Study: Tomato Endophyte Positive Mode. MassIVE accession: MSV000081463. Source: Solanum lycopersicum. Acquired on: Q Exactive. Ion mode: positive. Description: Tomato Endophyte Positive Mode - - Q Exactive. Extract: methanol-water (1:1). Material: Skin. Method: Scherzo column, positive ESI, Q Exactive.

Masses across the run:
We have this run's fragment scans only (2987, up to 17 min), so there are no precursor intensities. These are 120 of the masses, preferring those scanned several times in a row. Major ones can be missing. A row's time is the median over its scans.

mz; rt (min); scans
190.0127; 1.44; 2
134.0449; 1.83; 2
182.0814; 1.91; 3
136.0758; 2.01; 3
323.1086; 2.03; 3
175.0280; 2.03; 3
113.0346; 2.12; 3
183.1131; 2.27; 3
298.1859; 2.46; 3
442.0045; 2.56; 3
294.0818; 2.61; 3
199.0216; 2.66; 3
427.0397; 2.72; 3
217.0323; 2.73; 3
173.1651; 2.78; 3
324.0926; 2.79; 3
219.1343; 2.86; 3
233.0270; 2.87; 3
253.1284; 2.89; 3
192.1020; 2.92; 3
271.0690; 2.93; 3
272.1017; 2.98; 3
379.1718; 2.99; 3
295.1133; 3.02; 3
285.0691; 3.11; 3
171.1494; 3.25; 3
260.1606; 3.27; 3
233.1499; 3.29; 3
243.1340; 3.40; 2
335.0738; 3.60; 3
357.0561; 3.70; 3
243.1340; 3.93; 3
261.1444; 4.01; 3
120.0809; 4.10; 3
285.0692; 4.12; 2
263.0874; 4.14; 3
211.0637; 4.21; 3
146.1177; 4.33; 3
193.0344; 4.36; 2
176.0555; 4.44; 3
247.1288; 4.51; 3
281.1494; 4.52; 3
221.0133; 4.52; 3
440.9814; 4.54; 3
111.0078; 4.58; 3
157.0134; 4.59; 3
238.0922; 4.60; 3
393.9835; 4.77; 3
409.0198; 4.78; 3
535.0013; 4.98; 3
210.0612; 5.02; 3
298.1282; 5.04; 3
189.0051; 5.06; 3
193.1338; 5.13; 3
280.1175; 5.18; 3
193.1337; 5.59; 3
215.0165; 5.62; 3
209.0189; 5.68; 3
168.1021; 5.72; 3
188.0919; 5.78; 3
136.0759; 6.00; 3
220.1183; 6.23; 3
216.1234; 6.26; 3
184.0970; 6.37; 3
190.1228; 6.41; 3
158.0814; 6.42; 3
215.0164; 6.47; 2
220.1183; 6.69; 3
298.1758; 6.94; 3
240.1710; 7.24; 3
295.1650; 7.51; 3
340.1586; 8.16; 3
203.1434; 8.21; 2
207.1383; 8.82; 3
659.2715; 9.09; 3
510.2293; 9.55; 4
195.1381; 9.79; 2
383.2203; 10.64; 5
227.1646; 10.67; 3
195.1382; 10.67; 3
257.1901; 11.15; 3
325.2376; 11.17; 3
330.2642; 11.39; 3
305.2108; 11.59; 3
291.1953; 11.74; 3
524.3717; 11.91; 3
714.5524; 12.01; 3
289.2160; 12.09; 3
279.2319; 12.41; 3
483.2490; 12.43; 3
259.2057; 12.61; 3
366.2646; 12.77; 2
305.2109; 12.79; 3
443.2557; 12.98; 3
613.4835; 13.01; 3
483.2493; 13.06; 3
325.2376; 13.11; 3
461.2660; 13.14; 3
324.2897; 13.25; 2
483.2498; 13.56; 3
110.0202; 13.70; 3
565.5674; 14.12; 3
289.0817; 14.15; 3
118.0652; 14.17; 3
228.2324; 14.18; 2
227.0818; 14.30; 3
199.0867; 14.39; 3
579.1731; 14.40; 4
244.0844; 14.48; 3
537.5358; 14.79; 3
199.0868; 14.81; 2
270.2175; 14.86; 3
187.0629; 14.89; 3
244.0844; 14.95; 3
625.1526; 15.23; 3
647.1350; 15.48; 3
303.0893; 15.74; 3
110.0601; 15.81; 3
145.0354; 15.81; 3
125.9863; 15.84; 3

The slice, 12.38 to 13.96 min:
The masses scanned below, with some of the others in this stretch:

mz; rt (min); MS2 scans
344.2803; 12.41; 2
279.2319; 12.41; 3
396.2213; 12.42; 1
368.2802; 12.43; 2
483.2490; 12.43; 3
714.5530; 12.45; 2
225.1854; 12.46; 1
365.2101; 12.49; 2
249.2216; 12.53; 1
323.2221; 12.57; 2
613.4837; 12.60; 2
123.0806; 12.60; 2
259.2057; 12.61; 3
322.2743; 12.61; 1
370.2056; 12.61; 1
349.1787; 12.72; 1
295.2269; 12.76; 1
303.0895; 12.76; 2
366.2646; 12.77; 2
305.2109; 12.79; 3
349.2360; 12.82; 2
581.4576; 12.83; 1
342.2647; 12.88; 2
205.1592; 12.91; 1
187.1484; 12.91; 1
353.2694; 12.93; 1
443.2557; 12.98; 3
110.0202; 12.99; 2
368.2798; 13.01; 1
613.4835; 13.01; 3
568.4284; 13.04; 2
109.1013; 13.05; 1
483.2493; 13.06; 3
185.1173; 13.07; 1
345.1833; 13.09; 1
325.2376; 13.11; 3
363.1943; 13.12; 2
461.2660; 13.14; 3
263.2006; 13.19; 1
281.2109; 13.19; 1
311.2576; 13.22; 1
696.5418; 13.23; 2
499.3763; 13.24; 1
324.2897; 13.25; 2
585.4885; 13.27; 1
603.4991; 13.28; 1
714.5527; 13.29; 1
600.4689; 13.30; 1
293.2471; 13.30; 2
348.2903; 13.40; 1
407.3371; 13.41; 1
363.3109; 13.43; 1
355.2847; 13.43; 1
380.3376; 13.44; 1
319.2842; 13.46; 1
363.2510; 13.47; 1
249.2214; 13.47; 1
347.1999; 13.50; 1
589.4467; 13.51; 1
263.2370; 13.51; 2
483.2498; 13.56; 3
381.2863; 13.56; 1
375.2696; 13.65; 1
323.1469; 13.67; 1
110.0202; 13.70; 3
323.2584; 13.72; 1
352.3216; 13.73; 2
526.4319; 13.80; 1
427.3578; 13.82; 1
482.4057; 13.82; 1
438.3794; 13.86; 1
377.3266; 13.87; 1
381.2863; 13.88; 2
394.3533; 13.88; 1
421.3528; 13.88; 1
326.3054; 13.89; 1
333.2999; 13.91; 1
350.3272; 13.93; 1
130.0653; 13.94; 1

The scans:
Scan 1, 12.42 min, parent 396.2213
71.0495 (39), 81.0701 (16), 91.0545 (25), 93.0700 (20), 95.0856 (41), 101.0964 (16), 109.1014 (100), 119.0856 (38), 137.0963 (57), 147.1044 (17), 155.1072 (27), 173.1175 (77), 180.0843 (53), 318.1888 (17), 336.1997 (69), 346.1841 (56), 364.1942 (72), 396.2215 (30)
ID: Ion formula probably C21H34NO4S+. Estimated probability 0.69.
Peak assignments: 71.0495: C4H7O+ | 81.0701: C6H9+ | 91.0545: C7H7+ | 93.0700: C7H9+ | 95.0856: C7H11+ | 101.0964: C6H13O+ | 109.1014: C8H13+ | 119.0856: C9H11+ | 137.0963: C9H13O+ | 147.1044: C10H13N+• | 155.1072: C9H15O2+ | 173.1175: C9H17O3+ | 180.0843: C10H14NS+ | 318.1888: C19H28NOS+ (loss of C2H6O3) | 336.1997: C19H30NO2S+ (loss of C2H4O2) | 346.1841: C20H28NO2S+ | 364.1942: C20H30NO3S+ (loss of CH4O) | 396.2215: C21H34NO4S+ (precursor)

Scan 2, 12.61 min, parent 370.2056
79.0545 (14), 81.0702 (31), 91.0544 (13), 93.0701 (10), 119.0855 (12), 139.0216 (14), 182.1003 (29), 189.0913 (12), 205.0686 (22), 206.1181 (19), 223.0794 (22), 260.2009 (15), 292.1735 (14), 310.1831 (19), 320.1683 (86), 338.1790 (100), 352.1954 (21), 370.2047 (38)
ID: Composition C19H32NO4S+; not identified further. Estimated probability 0.95.
Peak assignments: 79.0545: C6H7+ | 81.0702: C6H9+ | 91.0544: C7H7+ | 93.0701: C7H9+ | 119.0855: C9H11+ | 139.0216: C7H7OS+ | 182.1003: C10H16NS+ | 189.0913: C12H13O2+ | 206.1181: C12H16NO2+ | 223.0794: C12H15O2S+ | 260.2009: C17H26NO+ | 292.1735: C17H26NOS+ (loss of C2H6O3) | 310.1831: C17H28NO2S+ (loss of C2H4O2) | 320.1683: C18H26NO2S+ | 338.1790: C18H28NO3S+ (loss of CH4O) | 352.1954: C19H30NO3S+ (loss of H2O) | 370.2047: C19H32NO4S+ (precursor)

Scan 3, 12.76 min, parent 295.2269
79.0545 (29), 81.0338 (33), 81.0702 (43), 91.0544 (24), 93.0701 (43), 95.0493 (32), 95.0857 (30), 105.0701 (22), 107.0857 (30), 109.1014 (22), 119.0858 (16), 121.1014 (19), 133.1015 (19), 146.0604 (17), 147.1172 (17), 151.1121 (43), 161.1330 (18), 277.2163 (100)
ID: C18H30O3, [M+H]+: FA 18:3;O or an isomer (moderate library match). (fatty acid).
Peak assignments: 79.0545: C6H7+ | 81.0338: C5H5O+ | 81.0702: C6H9+ | 91.0544: C7H7+ | 93.0701: C7H9+ | 95.0493: C6H7O+ | 95.0857: C7H11+ | 105.0701: C8H9+ | 107.0857: C8H11+ | 109.1014: C8H13+ | 119.0858: C9H11+ | 121.1014: C9H13+ | 133.1015: C10H13+ | 147.1172: C11H15+ | 151.1121: C10H15O+ | 161.1330: C12H17+ | 277.2163: C18H29O2+ (loss of H2O)

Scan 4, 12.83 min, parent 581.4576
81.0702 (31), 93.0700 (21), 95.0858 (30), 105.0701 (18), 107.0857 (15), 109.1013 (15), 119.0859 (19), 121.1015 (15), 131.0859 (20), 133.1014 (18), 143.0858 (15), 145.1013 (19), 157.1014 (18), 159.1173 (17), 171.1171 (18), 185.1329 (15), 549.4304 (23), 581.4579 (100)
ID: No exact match. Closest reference: DG 36:6 ([M+H-H2O]+ 595.4721), shifted by -14.0157 (-CH2). 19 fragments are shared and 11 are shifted. Ion formula C38H61O4+. The link is tentative.
Peak assignments: 81.0702: C6H9+ | 93.0700: C7H9+ | 95.0858: C7H11+ | 105.0701: C8H9+ | 107.0857: C8H11+ | 109.1013: C8H13+ | 119.0859: C9H11+ | 121.1015: C9H13+ | 131.0859: C10H11+ | 133.1014: C10H13+ | 143.0858: C11H11+ | 145.1013: C11H13+ | 157.1014: C12H13+ | 159.1173: C12H15+ | 171.1171: C13H15+ | 185.1329: C14H17+ | 581.4579: C38H61O4+ (precursor)

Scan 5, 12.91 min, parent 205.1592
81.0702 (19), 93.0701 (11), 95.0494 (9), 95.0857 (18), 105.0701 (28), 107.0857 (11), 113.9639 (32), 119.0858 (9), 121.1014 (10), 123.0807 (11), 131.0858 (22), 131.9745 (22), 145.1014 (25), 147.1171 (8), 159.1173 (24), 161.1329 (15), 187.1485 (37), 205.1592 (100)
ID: Composition C14H21O+; not identified further. Estimated probability 1.00.
Peak assignments: 81.0702: C6H9+ | 93.0701: C7H9+ | 95.0494: C6H7O+ | 95.0857: C7H11+ | 105.0701: C8H9+ | 107.0857: C8H11+ (loss of C6H10O) | 119.0858: C9H11+ (loss of C5H10O) | 121.1014: C9H13+ (loss of C5H8O) | 123.0807: C8H11O+ (loss of C6H10) | 131.0858: C10H11+ (loss of C4H10O) | 145.1014: C11H13+ (loss of C3H8O) | 147.1171: C11H15+ (loss of C3H6O) | 159.1173: C12H15+ (loss of C2H6O) | 161.1329: C12H17+ (loss of C2H4O) | 187.1485: C14H19+ (loss of H2O) | 205.1592: C14H21O+ (precursor)

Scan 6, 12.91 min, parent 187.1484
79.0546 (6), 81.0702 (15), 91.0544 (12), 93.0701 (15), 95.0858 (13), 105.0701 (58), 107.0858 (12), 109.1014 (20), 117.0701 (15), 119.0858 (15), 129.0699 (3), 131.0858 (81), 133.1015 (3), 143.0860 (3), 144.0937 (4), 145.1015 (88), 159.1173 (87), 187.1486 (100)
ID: Composition C14H19+; not identified further. Estimated probability 1.00.
Peak assignments: 79.0546: C6H7+ | 81.0702: C6H9+ | 91.0544: C7H7+ (loss of C7H12) | 93.0701: C7H9+ (loss of C7H10) | 95.0858: C7H11+ (loss of C7H8) | 105.0701: C8H9+ (loss of C6H10) | 107.0858: C8H11+ (loss of C6H8) | 109.1014: C8H13+ (loss of C6H6) | 117.0701: C9H9+ (loss of C5H10) | 119.0858: C9H11+ (loss of C5H8) | 131.0858: C10H11+ (loss of C4H8) | 145.1015: C11H13+ (loss of C3H6) | 159.1173: C12H15+ (loss of C2H4) | 187.1486: C14H19+ (precursor)

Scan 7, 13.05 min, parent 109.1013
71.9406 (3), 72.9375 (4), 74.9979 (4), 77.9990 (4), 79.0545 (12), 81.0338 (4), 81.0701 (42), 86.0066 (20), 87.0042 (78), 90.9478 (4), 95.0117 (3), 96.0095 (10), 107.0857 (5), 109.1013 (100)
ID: Composition C8H13+; not identified further. May be an in-source fragment.

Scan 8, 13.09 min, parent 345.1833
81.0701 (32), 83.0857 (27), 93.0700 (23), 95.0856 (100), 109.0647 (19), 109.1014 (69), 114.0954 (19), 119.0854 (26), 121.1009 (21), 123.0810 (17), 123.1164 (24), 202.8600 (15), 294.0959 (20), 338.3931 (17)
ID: Composition C19H30KO3+; not identified further. This ion alone may not settle the call. Estimated probability 0.96.
Peak assignments: 81.0701: C6H9+ | 83.0857: C6H11+ | 93.0700: C7H9+ | 95.0856: C7H11+ | 109.0647: C7H9O+ | 109.1014: C8H13+ | 119.0854: C9H11+ | 121.1009: C9H13+ | 123.0810: C8H11O+ | 123.1164: C9H15+

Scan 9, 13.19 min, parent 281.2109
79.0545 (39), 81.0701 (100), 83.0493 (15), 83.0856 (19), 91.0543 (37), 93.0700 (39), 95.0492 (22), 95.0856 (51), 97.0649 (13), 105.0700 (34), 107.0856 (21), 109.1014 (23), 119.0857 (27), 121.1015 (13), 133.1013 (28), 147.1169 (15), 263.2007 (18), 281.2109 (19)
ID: Level 3: related to the [M+H]+ ion of 8-[3-oxo-2-[(E)-pent-2-enyl]cyclopenten-1-yl]octanoic acid, CCC=CCC1=C(CCCCCCCC(=O)O)CCC1=O, with -C (-12.0000 Da). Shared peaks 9, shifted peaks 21. That gives C17H28O3 ([M+H]+). The scaffold is a hypothesis.
Peak assignments: 79.0545: C6H7+ | 81.0701: C6H9+ | 83.0493: C5H7O+ | 83.0856: C6H11+ | 91.0543: C7H7+ | 93.0700: C7H9+ | 95.0492: C6H7O+ | 95.0856: C7H11+ | 97.0649: C6H9O+ | 105.0700: C8H9+ | 107.0856: C8H11+ | 109.1014: C8H13+ | 119.0857: C9H11+ | 121.1015: C9H13+ | 133.1013: C10H13+ | 147.1169: C11H15+ | 263.2007: C17H27O2+ (loss of H2O) | 281.2109: C17H29O3+ (precursor)

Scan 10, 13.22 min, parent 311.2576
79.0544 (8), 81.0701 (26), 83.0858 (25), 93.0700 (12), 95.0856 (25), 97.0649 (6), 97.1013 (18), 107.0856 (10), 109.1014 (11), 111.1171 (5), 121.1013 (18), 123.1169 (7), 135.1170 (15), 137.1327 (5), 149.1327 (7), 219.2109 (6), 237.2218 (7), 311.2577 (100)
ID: Composition C19H35O3+; not identified further. Estimated probability 1.00. Likely class: Glycerolipids.
Peak assignments: 79.0544: C6H7+ | 81.0701: C6H9+ | 83.0858: C6H11+ | 93.0700: C7H9+ | 95.0856: C7H11+ | 97.0649: C6H9O+ | 97.1013: C7H13+ | 107.0856: C8H11+ | 109.1014: C8H13+ | 111.1171: C8H15+ | 121.1013: C9H13+ | 123.1169: C9H15+ | 135.1170: C10H15+ | 137.1327: C10H17+ | 149.1327: C11H17+ | 219.2109: C16H27+ (loss of C3H8O3) | 237.2218: C16H29O+ (loss of C3H6O2) | 311.2577: C19H35O3+ (precursor)

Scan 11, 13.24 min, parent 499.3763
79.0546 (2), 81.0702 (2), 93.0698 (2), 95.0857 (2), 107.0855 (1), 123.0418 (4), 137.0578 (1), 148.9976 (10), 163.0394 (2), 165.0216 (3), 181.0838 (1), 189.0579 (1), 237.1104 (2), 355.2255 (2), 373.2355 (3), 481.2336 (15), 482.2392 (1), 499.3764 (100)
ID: Ion formula probably C30H52NaO4+.

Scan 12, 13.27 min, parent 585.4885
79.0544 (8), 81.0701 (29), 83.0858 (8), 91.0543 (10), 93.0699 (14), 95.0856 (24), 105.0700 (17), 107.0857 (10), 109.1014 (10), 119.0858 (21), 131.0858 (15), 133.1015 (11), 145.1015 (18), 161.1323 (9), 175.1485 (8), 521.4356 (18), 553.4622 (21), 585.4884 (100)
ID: Composition C38H65O4+; not identified further. Estimated probability 0.96.
Peak assignments: 79.0544: C6H7+ | 81.0701: C6H9+ | 83.0858: C6H11+ | 91.0543: C7H7+ | 93.0699: C7H9+ | 95.0856: C7H11+ | 105.0700: C8H9+ | 107.0857: C8H11+ | 109.1014: C8H13+ | 119.0858: C9H11+ | 131.0858: C10H11+ | 133.1015: C10H13+ | 145.1015: C11H13+ | 161.1323: C12H17+ | 175.1485: C13H19+ | 521.4356: C36H57O2+ | 553.4622: C37H61O3+ (loss of CH4O) | 585.4884: C38H65O4+ (precursor)

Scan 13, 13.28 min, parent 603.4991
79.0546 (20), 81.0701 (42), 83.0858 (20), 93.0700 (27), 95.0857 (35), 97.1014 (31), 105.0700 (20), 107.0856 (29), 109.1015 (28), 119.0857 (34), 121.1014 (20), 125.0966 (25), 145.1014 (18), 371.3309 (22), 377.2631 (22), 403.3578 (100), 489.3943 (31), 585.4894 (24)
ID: Composition C38H67O5+; not identified further. Estimated probability 0.90.
Peak assignments: 79.0546: C6H7+ | 81.0701: C6H9+ | 83.0858: C6H11+ | 93.0700: C7H9+ | 95.0857: C7H11+ | 97.1014: C7H13+ | 105.0700: C8H9+ | 107.0856: C8H11+ | 109.1015: C8H13+ | 119.0857: C9H11+ | 121.1014: C9H13+ | 125.0966: C8H13O+ | 145.1014: C11H13+ | 371.3309: C26H43O+ | 403.3578: C27H47O2+ | 489.3943: C31H53O4+ | 585.4894: C38H65O4+ (loss of H2O)

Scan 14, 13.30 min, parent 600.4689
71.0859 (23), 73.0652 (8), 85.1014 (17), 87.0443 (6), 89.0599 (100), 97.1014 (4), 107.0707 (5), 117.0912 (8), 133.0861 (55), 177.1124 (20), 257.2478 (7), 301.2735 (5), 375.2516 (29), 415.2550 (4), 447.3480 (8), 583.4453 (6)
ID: [M+NH4]+ of C30H62O10. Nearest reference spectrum Polidocanol, CCCCCCCCCCCCOCCOCCOCCOCCOCCOCCOCCOCCOCCO; the fit is partial, so an isomer is as likely. Branching and double-bond position are not determined by this spectrum. Compound class: Organic oxygen compounds > Organooxygen compounds.
Peak assignments: 71.0859: C5H11+ | 73.0652: C4H9O+ | 85.1014: C6H13+ | 87.0443: C4H7O2+ | 89.0599: C4H9O2+ | 97.1014: C7H13+ | 107.0707: C4H11O3+ | 117.0912: C6H13O2+ | 133.0861: C6H13O3+ | 177.1124: C8H17O4+ | 257.2478: C16H33O2+ | 301.2735: C18H37O3+ | 415.2550: C18H39O10+

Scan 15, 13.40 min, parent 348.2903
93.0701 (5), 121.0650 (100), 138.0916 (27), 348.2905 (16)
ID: Level 2: C22H37NO2 | [M+H]+ | CCCCCCCCCCCCCC(=O)NCCc1ccc(O)cc1 Chain, branch and double-bond positions are not determined.
Peak assignments: 93.0701: C7H9+ | 121.0650: C8H9O+ | 138.0916: C8H12NO+ | 348.2905: C22H38NO2+ (precursor)

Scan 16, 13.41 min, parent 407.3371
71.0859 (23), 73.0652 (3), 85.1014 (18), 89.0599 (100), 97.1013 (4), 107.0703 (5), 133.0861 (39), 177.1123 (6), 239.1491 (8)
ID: Neutral formula C22H46O6 ([M+H]+); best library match Laureth-5, SMILES CCCCCCCCCCCCOCCOCCOCCOCCOCCO. Branching and double-bond position are not determined by this spectrum. Belongs to Organic oxygen compounds / Organooxygen compounds.
Peak assignments: 71.0859: C5H11+ | 73.0652: C4H9O+ | 85.1014: C6H13+ | 97.1013: C7H13+ | 239.1491: C10H23O6+

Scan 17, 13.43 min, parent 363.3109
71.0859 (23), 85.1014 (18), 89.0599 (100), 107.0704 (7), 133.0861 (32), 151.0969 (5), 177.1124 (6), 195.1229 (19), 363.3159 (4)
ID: Composition C20H43O5+; not identified further. Estimated probability 1.00. Likely class: Organooxygen compounds.
Peak assignments: 71.0859: C5H11+ | 85.1014: C6H13+ | 107.0704: C4H11O3+ | 151.0969: C6H15O4+ | 195.1229: C8H19O5+

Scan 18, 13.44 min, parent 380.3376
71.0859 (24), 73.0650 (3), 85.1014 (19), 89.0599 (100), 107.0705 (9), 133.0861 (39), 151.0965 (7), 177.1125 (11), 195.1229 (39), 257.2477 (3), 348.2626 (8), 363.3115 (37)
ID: Likely 3,6,9,12-Tetraoxatetracosan-1-ol, CCCCCCCCCCCCOCCOCCOCCOCCO or a close isomer (C20H42O5, [M+NH4]+). Estimated probability 0.82. Likely class: Organooxygen compounds.
Peak assignments: 71.0859: C5H11+ | 85.1014: C6H13+ | 107.0705: C4H11O3+ | 151.0965: C6H15O4+ | 195.1229: C8H19O5+ | 363.3115: C20H43O5+ (loss of NH3)

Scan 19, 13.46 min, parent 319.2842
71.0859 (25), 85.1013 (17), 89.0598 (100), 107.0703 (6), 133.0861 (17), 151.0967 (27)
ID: Level 2: Triethylene Glycol Monododecyl Ether | C18H38O4 | [M+H]+ | CCCCCCCCCCCCOCCOCCOCCO The spectrum does not place double bonds or branches.
Peak assignments: 71.0859: C5H11+ | 85.1013: C6H13+ | 107.0703: C4H11O3+ | 151.0967: C6H15O4+

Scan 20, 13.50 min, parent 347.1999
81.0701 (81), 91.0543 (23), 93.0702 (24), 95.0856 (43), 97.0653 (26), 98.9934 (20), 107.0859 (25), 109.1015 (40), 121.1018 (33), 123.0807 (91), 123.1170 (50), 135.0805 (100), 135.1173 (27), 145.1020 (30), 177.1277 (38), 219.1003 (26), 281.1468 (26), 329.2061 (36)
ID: Fragments with one fitting formula: 145.1020 C11H13+, 135.1173 C10H15+, 135.0805 C9H11O+, 123.1170 C9H15+, 123.0807 C8H11O+, 121.1018 C9H13+, 109.1015 C8H13+, 107.0859 C8H11+, 97.0653 C6H9O+, 95.0856 C7H11+, 93.0702 C7H9+, 91.0543 C7H7+, 81.0701 C6H9+. Often a marker: 91.0543 (benzyl or tropylium); isomers are possible. Ranked ion formulas (unconfirmed): C24H27O2+ 0.36; C16H31N2O4S+ 0.30.

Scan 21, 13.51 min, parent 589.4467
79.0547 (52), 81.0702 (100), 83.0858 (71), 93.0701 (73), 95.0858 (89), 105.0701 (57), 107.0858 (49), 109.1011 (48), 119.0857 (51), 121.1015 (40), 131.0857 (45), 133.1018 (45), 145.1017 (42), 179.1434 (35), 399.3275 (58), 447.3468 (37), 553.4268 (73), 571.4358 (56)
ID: Composition C36H61O6+; not identified further. Estimated probability 0.96.
Peak assignments: 79.0547: C6H7+ | 81.0702: C6H9+ | 83.0858: C6H11+ | 93.0701: C7H9+ | 95.0858: C7H11+ | 105.0701: C8H9+ | 107.0858: C8H11+ | 109.1011: C8H13+ | 119.0857: C9H11+ | 121.1015: C9H13+ | 131.0857: C10H11+ | 133.1018: C10H13+ | 145.1017: C11H13+ | 179.1434: C12H19O+ | 399.3275: C27H43O2+ | 447.3468: C28H47O4+ | 553.4268: C36H57O4+ (loss of 2 H2O) | 571.4358: C36H59O5+ (loss of H2O)

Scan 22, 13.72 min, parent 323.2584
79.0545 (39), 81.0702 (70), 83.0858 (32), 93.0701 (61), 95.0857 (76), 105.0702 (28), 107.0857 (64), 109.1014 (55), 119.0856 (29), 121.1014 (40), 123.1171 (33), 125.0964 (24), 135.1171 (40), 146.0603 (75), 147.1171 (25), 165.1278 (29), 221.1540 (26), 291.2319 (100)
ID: Composition C20H35O3+; not identified further. Estimated probability 1.00.
Peak assignments: 79.0545: C6H7+ | 81.0702: C6H9+ | 83.0858: C6H11+ | 93.0701: C7H9+ | 95.0857: C7H11+ | 105.0702: C8H9+ | 107.0857: C8H11+ | 109.1014: C8H13+ | 119.0856: C9H11+ | 121.1014: C9H13+ | 123.1171: C9H15+ | 125.0964: C8H13O+ | 135.1171: C10H15+ | 147.1171: C11H15+ | 165.1278: C11H17O+ | 221.1540: C14H21O2+ | 291.2319: C19H31O2+ (loss of CH4O)

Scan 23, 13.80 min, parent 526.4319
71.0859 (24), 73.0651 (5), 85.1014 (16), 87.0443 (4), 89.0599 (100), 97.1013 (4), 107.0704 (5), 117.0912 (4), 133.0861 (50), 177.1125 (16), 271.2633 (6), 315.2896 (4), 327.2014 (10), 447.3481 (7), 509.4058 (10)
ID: Ion C27H60NO8+, likely [M+NH4]+ of C27H56O8; structure open. Estimated probability 0.94. Likely class: Organooxygen compounds.
Candidates for C27H56O8 [M+NH4]+, with the chance of each: CCCCCCCCCCCCCOCCOCCOCCOCCOCCOCCOCCO (19%) | CCCCCCCCCCCC(C)OCCOCCOCCOCCOCCOCCOCCO (in silico) (10%) | something else (71%)
Peak assignments: 71.0859: C5H11+ | 73.0651: C4H9O+ | 85.1014: C6H13+ | 97.1013: C7H13+ | 107.0704: C4H11O3+ | 117.0912: C6H13O2+ | 271.2633: C17H35O2+ | 327.2014: C14H31O8+ | 509.4058: C27H57O8+ (loss of NH3)

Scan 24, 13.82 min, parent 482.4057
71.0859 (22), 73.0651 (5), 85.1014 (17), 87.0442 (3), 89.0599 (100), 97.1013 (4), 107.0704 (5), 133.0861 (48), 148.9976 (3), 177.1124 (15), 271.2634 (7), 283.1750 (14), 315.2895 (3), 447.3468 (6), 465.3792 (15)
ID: Ion C25H56NO7+, likely [M+NH4]+ of C25H52O7; structure open. Estimated probability 0.97. Likely class: Organooxygen compounds.
Peak assignments: 71.0859: C5H11+ | 73.0651: C4H9O+ | 85.1014: C6H13+ | 107.0704: C4H11O3+ | 283.1750: C12H27O7+ | 465.3792: C25H53O7+ (loss of NH3)

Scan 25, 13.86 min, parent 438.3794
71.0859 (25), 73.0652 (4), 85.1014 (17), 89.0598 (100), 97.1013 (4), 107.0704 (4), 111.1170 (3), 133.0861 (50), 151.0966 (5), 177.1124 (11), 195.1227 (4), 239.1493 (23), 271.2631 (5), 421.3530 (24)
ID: Ion C23H52NO6+, likely [M+NH4]+ of C23H48O6; structure open. Estimated probability 0.98. Likely class: Organooxygen compounds.
Peak assignments: 71.0859: C5H11+ | 85.1014: C6H13+ | 107.0704: C4H11O3+ | 151.0966: C6H15O4+ | 195.1227: C8H19O5+ | 239.1493: C10H23O6+ | 421.3530: C23H49O6+ (loss of NH3)

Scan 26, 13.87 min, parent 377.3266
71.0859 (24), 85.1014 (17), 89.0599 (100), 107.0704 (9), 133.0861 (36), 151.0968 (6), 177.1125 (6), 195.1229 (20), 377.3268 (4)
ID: Composition C21H45O5+; not identified further. Estimated probability 1.00. Likely class: Organooxygen compounds.
Peak assignments: 71.0859: C5H11+ | 85.1014: C6H13+ | 107.0704: C4H11O3+ | 151.0968: C6H15O4+ | 195.1229: C8H19O5+ | 377.3268: C21H45O5+ (precursor)

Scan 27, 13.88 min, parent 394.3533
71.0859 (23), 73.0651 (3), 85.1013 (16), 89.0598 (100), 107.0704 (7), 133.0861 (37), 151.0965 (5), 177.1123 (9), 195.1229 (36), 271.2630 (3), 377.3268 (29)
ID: Ion C21H48NO5+, likely [M+NH4]+ of C21H44O5; structure open. Estimated probability 0.98. Likely class: Organooxygen compounds.
Peak assignments: 71.0859: C5H11+ | 85.1013: C6H13+ | 107.0704: C4H11O3+ | 151.0965: C6H15O4+ | 195.1229: C8H19O5+ | 377.3268: C21H45O5+ (loss of NH3)

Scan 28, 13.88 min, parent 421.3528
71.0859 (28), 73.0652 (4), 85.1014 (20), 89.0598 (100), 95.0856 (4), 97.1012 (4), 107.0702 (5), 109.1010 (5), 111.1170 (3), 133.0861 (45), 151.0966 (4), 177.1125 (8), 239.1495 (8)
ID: Comes out with scan 25, and together they fit one molecule, C23H48O6, as [M+NH4]+ there and [M+H]+ here. The ion is then C23H49O6+.
Peak assignments: 71.0859: C5H11+ | 85.1014: C6H13+ | 97.1012: C7H13+ | 107.0702: C4H11O3+ | 109.1010: C8H13+ | 239.1495: C10H23O6+

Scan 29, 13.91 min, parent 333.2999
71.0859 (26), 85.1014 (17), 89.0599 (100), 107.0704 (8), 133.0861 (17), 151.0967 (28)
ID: Composition C19H41O4+; not identified further. Estimated probability 1.00. Likely class: Organooxygen compounds.
Peak assignments: 71.0859: C5H11+ | 85.1014: C6H13+ | 107.0704: C4H11O3+ | 151.0967: C6H15O4+

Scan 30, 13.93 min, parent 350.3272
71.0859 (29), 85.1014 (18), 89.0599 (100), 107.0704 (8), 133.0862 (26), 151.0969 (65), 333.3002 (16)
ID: [M+NH4]+ of C19H40O4; a weak lead is 2-[2-(2-tridecoxyethoxy)ethoxy]ethanol, CCCCCCCCCCCCCOCCOCCOCCO or something close to it. Estimated probability 0.57. Likely class: Organooxygen compounds.
Peak assignments: 71.0859: C5H11+ | 85.1014: C6H13+ | 107.0704: C4H11O3+ | 151.0969: C6H15O4+ | 333.3002: C19H41O4+ (loss of NH3)

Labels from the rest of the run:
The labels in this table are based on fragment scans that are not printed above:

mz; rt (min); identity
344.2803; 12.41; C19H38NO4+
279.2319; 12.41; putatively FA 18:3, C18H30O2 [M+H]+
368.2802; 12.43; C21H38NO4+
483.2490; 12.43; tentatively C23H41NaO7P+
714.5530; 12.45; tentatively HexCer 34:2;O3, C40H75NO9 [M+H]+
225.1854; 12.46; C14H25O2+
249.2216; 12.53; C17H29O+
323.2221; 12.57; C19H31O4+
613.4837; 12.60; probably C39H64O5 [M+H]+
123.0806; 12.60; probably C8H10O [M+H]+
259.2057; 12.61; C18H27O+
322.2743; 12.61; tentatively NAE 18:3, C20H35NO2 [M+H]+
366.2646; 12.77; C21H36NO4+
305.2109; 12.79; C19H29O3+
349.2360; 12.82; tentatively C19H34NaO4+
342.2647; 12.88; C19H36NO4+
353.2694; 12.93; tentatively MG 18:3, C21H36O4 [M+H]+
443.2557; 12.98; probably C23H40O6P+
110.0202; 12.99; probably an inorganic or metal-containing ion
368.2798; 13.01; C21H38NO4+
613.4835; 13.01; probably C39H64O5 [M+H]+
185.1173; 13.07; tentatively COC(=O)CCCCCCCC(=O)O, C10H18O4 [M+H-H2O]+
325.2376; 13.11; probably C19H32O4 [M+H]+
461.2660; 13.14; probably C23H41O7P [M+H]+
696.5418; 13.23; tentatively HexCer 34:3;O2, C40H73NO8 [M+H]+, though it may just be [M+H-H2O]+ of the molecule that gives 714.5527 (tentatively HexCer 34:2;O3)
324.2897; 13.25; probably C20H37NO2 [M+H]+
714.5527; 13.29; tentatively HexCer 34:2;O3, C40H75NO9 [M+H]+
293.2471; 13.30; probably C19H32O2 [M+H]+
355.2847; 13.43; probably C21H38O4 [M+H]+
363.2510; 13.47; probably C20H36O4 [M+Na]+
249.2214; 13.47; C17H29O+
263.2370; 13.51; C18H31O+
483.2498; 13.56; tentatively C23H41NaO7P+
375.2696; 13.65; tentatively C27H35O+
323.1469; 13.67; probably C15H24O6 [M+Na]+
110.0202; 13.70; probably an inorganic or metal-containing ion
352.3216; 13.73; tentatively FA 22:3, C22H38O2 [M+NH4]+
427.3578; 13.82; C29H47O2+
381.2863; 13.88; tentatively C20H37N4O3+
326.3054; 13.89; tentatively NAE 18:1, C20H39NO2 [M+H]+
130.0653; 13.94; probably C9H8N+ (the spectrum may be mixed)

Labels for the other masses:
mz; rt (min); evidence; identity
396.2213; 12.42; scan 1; tentatively C21H34NO4S+
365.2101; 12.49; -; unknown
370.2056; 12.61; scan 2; C19H32NO4S+
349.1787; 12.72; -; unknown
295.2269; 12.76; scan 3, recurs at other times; tentatively FA 18:3;O or an isomer, C18H30O3 [M+H]+ (perhaps background, or a peak's tail)
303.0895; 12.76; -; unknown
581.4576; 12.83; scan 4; C38H61O4+
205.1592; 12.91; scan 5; C14H21O+
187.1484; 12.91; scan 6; C14H19+
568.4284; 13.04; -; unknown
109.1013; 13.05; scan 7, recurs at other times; probably C8H13+ (perhaps background, or a peak's tail)
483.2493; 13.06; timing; probably [M+Na]+ of the molecule that gives 461.2660 (C23H41O7P)
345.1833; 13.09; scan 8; probably C19H30KO3+
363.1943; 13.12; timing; probably [M+K]+ of the molecule that gives 325.2376 (C19H32O4)
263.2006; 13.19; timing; probably [M+H-H2O]+ of the molecule that gives 281.2109 (C17H28O3)
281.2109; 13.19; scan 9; probably C17H28O3 [M+H]+
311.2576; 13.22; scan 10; C19H35O3+
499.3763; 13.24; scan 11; tentatively C30H52NaO4+
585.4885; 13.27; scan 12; C38H65O4+
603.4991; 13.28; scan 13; C38H67O5+
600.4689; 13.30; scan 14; tentatively Polidocanol or an isomer, C30H62O10 [M+NH4]+, usually a lab contaminant
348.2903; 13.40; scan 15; putatively CCCCCCCCCCCCCC(=O)NCCc1ccc(O)cc1 or an isomer, C22H37NO2 [M+H]+
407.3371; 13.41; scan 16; putatively Laureth-5 or an isomer, C22H46O6 [M+H]+, usually a lab contaminant
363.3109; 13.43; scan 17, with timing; probably [M+H]+ of the molecule that gives 380.3376 (likely 3,6,9,12-Tetraoxatetracosan-1-ol or an isomer), usually a lab contaminant
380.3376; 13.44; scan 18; likely 3,6,9,12-Tetraoxatetracosan-1-ol or an isomer, C20H42O5 [M+NH4]+, usually a lab contaminant
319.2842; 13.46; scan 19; putatively Triethylene Glycol Monododecyl Ether or an isomer, C18H38O4 [M+H]+, usually a lab contaminant
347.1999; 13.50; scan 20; unknown
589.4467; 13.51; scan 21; C36H61O6+
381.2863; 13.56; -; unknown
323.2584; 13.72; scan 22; C20H35O3+
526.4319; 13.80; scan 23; probably C27H56O8 [M+NH4]+, in a PEG-type series, so probably a contaminant
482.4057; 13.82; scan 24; probably C25H52O7 [M+NH4]+, in a PEG-type series, so probably a contaminant
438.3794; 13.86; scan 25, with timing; probably [M+NH4]+ of the molecule that gives 421.3528 (C23H48O6)
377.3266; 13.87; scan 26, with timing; probably [M+H]+ of the molecule that gives 394.3533 (C21H44O5), in a PEG-type series, so probably a contaminant
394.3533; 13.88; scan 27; probably C21H44O5 [M+NH4]+, in a PEG-type series, so probably a contaminant
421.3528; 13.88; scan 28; probably C23H48O6 [M+H]+
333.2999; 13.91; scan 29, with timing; probably [M+H]+ of the molecule that gives 350.3272 (tentatively 2-[2-(2-tridecoxyethoxy)ethoxy]ethanol or an isomer), usually a lab contaminant
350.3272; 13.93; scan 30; tentatively 2-[2-(2-tridecoxyethoxy)ethoxy]ethanol or an isomer, C19H40O4 [M+NH4]+, usually a lab contaminant

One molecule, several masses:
- At 13.11 min, 2 masses probably come from one molecule, C19H32O4: 325.2376 [M+H]+ and 363.1943 [M+K]+.
- At 13.14 min, 2 masses probably come from one molecule, C23H41O7P: 461.2660 [M+H]+ and 483.2493 [M+Na]+.
- At 13.19 min, 2 masses probably come from one molecule, C17H28O3: 281.2109 [M+H]+ and 263.2006 [M+H-H2O]+.
- At 13.44 min, 2 masses probably come from one molecule, likely 3,6,9,12-Tetraoxatetracosan-1-ol or an isomer (C20H42O5), usually a lab contaminant: 380.3376 [M+NH4]+ and 363.3109 [M+H]+.
- At 13.88 min, 2 masses probably come from one molecule, C21H44O5, in a PEG-type series, so probably a contaminant: 394.3533 [M+NH4]+ and 377.3266 [M+H]+.
- At 13.88 min, 2 masses probably come from one molecule, C23H48O6: 421.3528 [M+H]+ and 438.3794 [M+NH4]+.
- At 13.93 min, 2 masses probably come from one molecule, tentatively 2-[2-(2-tridecoxyethoxy)ethoxy]ethanol or an isomer (C19H40O4), usually a lab contaminant: 350.3272 [M+NH4]+ and 333.2999 [M+H]+.